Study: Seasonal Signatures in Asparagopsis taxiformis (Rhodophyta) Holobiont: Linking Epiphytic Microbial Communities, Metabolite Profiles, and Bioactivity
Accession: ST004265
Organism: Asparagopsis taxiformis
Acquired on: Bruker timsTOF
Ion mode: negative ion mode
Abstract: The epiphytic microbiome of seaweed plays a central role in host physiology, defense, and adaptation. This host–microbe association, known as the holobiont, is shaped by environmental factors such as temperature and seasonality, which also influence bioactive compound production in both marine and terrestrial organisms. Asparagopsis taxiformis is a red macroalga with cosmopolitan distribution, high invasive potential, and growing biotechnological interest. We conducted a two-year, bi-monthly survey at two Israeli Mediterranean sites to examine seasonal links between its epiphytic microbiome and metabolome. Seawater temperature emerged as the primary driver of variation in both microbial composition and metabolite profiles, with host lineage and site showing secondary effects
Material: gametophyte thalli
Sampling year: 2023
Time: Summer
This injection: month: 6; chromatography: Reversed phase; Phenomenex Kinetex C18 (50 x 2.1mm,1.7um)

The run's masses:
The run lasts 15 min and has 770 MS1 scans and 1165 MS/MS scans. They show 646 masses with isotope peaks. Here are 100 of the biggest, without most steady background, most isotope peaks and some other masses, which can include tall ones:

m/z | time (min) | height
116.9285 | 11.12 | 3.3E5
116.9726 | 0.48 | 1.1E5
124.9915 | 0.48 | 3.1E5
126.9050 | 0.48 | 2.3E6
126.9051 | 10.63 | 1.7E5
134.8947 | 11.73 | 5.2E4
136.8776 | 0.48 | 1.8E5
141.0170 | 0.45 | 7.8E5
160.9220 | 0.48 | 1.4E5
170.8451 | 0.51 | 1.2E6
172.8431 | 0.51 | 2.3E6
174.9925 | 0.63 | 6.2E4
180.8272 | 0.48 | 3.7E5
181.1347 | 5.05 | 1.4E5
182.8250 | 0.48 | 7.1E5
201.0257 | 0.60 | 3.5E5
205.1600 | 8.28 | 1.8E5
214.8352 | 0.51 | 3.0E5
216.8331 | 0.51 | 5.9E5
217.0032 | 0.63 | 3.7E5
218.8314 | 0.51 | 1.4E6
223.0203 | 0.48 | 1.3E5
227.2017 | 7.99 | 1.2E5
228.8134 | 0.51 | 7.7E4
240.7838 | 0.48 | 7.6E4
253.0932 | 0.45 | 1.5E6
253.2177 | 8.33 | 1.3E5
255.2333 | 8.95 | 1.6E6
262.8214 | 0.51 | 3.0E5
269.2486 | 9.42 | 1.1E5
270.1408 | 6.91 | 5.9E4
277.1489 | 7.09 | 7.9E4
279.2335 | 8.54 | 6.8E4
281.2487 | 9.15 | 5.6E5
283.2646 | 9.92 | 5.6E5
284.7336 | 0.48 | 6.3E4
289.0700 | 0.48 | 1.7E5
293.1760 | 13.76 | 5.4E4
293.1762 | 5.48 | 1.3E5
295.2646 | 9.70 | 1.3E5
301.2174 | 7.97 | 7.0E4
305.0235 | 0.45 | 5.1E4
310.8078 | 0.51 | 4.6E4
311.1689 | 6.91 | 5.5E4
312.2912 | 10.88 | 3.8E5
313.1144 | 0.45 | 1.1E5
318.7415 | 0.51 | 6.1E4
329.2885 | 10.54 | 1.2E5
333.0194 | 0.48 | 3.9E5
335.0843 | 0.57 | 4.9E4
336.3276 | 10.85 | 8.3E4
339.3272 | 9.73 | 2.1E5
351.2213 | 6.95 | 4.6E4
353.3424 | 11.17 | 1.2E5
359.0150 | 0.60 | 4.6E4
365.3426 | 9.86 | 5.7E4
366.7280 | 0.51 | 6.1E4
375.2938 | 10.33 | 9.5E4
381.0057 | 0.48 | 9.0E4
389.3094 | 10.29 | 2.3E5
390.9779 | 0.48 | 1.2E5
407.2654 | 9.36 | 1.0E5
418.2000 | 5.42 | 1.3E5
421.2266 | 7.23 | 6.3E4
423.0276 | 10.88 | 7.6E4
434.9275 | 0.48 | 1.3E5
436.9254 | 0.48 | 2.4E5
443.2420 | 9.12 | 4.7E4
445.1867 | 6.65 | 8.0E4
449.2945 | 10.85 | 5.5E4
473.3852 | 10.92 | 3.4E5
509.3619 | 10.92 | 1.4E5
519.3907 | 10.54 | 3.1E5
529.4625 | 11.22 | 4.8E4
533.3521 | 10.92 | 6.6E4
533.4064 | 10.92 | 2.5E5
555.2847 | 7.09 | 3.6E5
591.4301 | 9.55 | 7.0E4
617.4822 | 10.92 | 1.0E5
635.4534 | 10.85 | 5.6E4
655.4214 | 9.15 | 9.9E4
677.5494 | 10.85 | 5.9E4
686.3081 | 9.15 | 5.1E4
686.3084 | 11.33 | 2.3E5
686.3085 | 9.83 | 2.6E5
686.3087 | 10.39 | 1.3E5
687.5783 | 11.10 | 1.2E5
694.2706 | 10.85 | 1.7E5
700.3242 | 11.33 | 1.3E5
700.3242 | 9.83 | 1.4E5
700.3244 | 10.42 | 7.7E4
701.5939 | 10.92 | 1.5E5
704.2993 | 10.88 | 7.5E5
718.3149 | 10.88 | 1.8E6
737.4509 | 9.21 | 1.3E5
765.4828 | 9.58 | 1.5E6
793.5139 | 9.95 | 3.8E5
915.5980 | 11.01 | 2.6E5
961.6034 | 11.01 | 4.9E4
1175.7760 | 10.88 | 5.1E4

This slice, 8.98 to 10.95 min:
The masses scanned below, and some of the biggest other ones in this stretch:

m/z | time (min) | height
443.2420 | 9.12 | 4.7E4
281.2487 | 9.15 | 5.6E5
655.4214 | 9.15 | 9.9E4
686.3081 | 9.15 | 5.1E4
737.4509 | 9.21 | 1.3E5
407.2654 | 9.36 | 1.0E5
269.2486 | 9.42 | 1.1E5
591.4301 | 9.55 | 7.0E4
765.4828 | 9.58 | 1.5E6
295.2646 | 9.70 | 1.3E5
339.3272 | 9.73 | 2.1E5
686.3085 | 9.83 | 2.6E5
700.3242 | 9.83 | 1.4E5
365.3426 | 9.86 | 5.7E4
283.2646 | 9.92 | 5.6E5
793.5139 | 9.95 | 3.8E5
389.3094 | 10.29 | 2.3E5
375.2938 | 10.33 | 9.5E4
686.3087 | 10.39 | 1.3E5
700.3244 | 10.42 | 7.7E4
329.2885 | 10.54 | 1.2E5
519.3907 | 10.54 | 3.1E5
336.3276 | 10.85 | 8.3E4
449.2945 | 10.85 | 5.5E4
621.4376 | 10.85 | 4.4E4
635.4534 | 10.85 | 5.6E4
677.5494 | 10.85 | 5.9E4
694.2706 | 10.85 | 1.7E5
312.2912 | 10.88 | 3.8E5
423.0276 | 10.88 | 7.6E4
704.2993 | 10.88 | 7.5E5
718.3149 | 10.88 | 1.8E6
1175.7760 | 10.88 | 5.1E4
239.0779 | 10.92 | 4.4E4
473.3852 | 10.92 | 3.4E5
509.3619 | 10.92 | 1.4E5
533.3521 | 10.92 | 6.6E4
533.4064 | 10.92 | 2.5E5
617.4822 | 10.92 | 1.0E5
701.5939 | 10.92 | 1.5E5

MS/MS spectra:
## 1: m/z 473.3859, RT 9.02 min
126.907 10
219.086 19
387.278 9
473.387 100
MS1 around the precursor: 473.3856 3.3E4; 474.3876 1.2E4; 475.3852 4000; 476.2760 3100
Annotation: Best ion formula, uncertain: C27H53O6-. Another ion of the same compound would help confirm this.

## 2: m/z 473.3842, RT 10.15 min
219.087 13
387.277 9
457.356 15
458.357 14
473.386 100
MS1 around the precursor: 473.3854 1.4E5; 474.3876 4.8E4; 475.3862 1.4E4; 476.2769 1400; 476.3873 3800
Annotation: Best ion formula, uncertain: C27H53O6-. Another ion of the same compound would help confirm this. (p = 0.71).
Peak assignments:
  m/z 473.386 C27H53O6- (precursor)
  m/z 457.356 C26H49O6- loss of CH4
  m/z 387.277 C21H39O6- loss of C6H14
  m/z 219.087 C9H15O6-

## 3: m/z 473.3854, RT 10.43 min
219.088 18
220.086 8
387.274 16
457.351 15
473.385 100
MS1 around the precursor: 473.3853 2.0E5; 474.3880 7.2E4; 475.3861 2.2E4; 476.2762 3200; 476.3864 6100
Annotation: Best ion formula, uncertain: C27H53O6-. A better scan would help confirm this. (p = 0.82).
Peak assignments:
  m/z 473.385 C27H53O6- (precursor)
  m/z 387.274 C21H39O6- loss of C6H14
  m/z 219.088 C9H15O6-

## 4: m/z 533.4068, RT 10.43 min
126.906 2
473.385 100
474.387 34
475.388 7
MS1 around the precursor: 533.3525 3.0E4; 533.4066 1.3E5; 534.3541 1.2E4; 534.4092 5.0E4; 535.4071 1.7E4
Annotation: Best ion formula, uncertain: C29H57O8-. Another ion of the same compound would help confirm this. (p = 0.72).
Peak assignments:
  m/z 473.385 C27H53O6- loss of C2H4O2

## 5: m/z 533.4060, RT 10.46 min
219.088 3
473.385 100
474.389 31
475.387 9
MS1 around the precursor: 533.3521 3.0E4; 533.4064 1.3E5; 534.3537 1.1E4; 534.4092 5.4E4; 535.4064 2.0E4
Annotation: Best ion formula, uncertain: C29H57O8-. Another ion of the same compound would help confirm this. (p = 0.75).
Peak assignments:
  m/z 473.385 C27H53O6- loss of C2H4O2

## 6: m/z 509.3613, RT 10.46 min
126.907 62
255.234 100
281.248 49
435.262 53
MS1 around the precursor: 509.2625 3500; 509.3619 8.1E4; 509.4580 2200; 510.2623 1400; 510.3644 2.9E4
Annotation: Elutes with scan 4, and together they fit one molecule, C27H54O6, as [M+CH3COO]- there and [M+Cl]- here. The ion is then C27H54ClO6-.

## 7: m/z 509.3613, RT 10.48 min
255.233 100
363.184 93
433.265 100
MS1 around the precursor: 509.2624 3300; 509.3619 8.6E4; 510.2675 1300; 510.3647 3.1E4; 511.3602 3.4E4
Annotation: Comes out with scan 4, and the two masses fit one molecule, C27H54O6, as [M+CH3COO]- there and [M+Cl]- here. That would make the ion C27H54ClO6-.

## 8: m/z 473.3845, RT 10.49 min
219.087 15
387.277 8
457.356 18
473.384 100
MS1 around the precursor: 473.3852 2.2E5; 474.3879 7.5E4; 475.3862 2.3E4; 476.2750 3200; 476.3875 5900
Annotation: Elutes with scan 4, and the two masses fit one molecule, C27H54O6, as [M+CH3COO]- there and [M-H]- here. That would make the ion C27H53O6-.

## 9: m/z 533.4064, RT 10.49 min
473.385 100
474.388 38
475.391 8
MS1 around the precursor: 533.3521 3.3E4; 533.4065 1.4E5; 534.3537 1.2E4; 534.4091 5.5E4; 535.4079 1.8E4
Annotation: Best ion formula, uncertain: C29H57O8-. Another ion of the same compound would help confirm this. (p = 0.69).
Peak assignments:
  m/z 473.385 C27H53O6- loss of C2H4O2

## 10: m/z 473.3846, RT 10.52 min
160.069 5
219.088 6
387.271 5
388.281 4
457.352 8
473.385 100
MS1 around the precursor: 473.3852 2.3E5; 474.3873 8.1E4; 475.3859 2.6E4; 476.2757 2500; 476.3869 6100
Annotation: Elutes with scan 4, and the two masses fit one molecule, C27H54O6, as [M+CH3COO]- there and [M-H]- here. So this ion is probably C27H53O6-.
Peak assignments:
  m/z 473.385 C27H53O6- (precursor)
  m/z 457.352 C26H49O6- loss of CH4
  m/z 219.088 C9H15O6-

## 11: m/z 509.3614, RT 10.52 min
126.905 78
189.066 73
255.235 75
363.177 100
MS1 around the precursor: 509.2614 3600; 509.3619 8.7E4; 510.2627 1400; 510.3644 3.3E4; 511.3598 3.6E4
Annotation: Appears at about the same time as scan 4, and together they fit one molecule, C27H54O6, as [M+CH3COO]- there and [M+Cl]- here. So this ion is probably C27H54ClO6-.

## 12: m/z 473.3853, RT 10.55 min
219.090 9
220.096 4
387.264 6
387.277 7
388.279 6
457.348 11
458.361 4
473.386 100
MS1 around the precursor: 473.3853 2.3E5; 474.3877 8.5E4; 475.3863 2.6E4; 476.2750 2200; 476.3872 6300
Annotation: Appears at about the same time as scan 4, and the two masses fit one molecule, C27H54O6, as [M+CH3COO]- there and [M-H]- here. The ion is then C27H53O6-.

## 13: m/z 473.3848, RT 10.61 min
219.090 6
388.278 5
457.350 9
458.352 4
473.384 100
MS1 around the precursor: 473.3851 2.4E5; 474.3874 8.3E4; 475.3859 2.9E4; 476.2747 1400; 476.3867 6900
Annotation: Elutes with scan 4, and together they fit one molecule, C27H54O6, as [M+CH3COO]- there and [M-H]- here. So this ion is probably C27H53O6-.

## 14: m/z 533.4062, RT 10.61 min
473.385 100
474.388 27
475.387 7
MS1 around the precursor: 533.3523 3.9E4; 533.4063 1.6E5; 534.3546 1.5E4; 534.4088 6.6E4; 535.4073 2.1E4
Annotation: Best ion formula, uncertain: C29H57O8-. Another ion of the same compound would help confirm this. (p = 0.81).
Peak assignments:
  m/z 473.385 C27H53O6- loss of C2H4O2

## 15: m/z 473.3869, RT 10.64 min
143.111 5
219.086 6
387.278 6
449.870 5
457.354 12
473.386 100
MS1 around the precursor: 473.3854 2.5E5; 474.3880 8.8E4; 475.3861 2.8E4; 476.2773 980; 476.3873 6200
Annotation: This mass peaks at the same time as that of scan 4, and together they fit one molecule, C27H54O6, as [M+CH3COO]- there and [M-H]- here. That would make the ion C27H53O6-.

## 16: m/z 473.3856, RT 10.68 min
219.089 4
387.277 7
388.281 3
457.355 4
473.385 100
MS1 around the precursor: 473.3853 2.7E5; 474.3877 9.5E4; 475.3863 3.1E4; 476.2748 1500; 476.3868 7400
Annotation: This mass peaks at the same time as that of scan 4, and the two masses fit one molecule, C27H54O6, as [M+CH3COO]- there and [M-H]- here. That would make the ion C27H53O6-.
Peak assignments:
  m/z 473.385 C27H53O6- (precursor)
  m/z 457.355 C26H49O6- loss of CH4
  m/z 387.277 C21H39O6- loss of C6H14

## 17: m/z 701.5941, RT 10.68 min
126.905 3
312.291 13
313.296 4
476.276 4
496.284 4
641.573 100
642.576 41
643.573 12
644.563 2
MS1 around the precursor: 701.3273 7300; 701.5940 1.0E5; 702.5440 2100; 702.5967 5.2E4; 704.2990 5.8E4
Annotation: Best ion formula, uncertain: C41H81O8-. Another ion of the same compound would help confirm this. (p = 0.72).
Peak assignments:
  m/z 641.573 C39H77O6- loss of C2H4O2

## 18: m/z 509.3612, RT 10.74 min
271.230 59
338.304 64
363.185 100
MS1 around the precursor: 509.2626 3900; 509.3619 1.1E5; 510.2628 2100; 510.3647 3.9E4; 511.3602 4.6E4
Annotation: This mass peaks at the same time as that of scan 4, and the two masses fit one molecule, C27H54O6, as [M+CH3COO]- there and [M+Cl]- here. So this ion is probably C27H54ClO6-.

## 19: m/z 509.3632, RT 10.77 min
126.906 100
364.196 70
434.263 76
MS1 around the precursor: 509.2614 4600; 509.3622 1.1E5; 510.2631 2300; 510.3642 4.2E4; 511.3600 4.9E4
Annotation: This mass peaks at the same time as that of scan 4, and together they fit one molecule, C27H54O6, as [M+CH3COO]- there and [M+Cl]- here. That would make the ion C27H54ClO6-.

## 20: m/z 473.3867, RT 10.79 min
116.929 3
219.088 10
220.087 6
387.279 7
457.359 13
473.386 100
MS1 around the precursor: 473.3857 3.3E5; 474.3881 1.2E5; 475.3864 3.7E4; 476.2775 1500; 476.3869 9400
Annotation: This mass peaks at the same time as that of scan 4, and together they fit one molecule, C27H54O6, as [M+CH3COO]- there and [M-H]- here. The ion is then C27H53O6-.

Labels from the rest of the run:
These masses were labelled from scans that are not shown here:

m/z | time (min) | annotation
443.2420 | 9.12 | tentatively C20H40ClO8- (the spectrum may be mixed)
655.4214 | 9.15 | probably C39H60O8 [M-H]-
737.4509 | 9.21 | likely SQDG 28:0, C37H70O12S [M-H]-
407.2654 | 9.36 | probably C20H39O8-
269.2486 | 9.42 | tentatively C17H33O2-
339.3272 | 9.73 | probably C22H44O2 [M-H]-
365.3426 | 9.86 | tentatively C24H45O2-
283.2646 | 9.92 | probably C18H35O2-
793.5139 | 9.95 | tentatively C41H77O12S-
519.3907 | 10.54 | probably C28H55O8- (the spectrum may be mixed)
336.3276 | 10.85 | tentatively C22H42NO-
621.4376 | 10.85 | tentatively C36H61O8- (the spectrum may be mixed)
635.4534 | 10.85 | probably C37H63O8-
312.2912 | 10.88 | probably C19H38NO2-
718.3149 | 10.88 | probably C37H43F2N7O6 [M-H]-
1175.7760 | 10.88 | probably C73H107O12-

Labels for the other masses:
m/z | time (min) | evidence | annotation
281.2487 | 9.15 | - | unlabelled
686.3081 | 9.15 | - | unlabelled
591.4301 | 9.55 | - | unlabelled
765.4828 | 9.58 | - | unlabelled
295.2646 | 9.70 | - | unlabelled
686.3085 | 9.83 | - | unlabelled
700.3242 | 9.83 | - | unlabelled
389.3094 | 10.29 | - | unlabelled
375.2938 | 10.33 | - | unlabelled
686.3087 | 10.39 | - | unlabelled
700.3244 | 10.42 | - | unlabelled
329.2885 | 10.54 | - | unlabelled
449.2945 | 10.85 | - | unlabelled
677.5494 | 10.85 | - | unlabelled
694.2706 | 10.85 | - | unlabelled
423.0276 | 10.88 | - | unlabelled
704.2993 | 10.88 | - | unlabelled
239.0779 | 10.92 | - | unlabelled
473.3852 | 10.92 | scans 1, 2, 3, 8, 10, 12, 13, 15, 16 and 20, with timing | probably [M-H]- of the molecule that gives 533.4064 (tentatively C27H54O6)
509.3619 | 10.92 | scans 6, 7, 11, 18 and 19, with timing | probably [M+Cl]- of the molecule that gives 533.4064 (tentatively C27H54O6)
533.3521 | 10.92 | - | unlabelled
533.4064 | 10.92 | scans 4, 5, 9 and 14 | tentatively C29H57O8-, which with 473.3852 and 509.3619 fits [M+CH3COO]- of C27H54O6
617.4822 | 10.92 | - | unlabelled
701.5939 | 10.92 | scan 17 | tentatively C41H81O8-

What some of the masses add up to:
- At 10.92 min, 3 masses probably come from one molecule, C27H54O6: 533.4064 [M+CH3COO]-, 473.3852 [M-H]- and 509.3619 [M+Cl]-.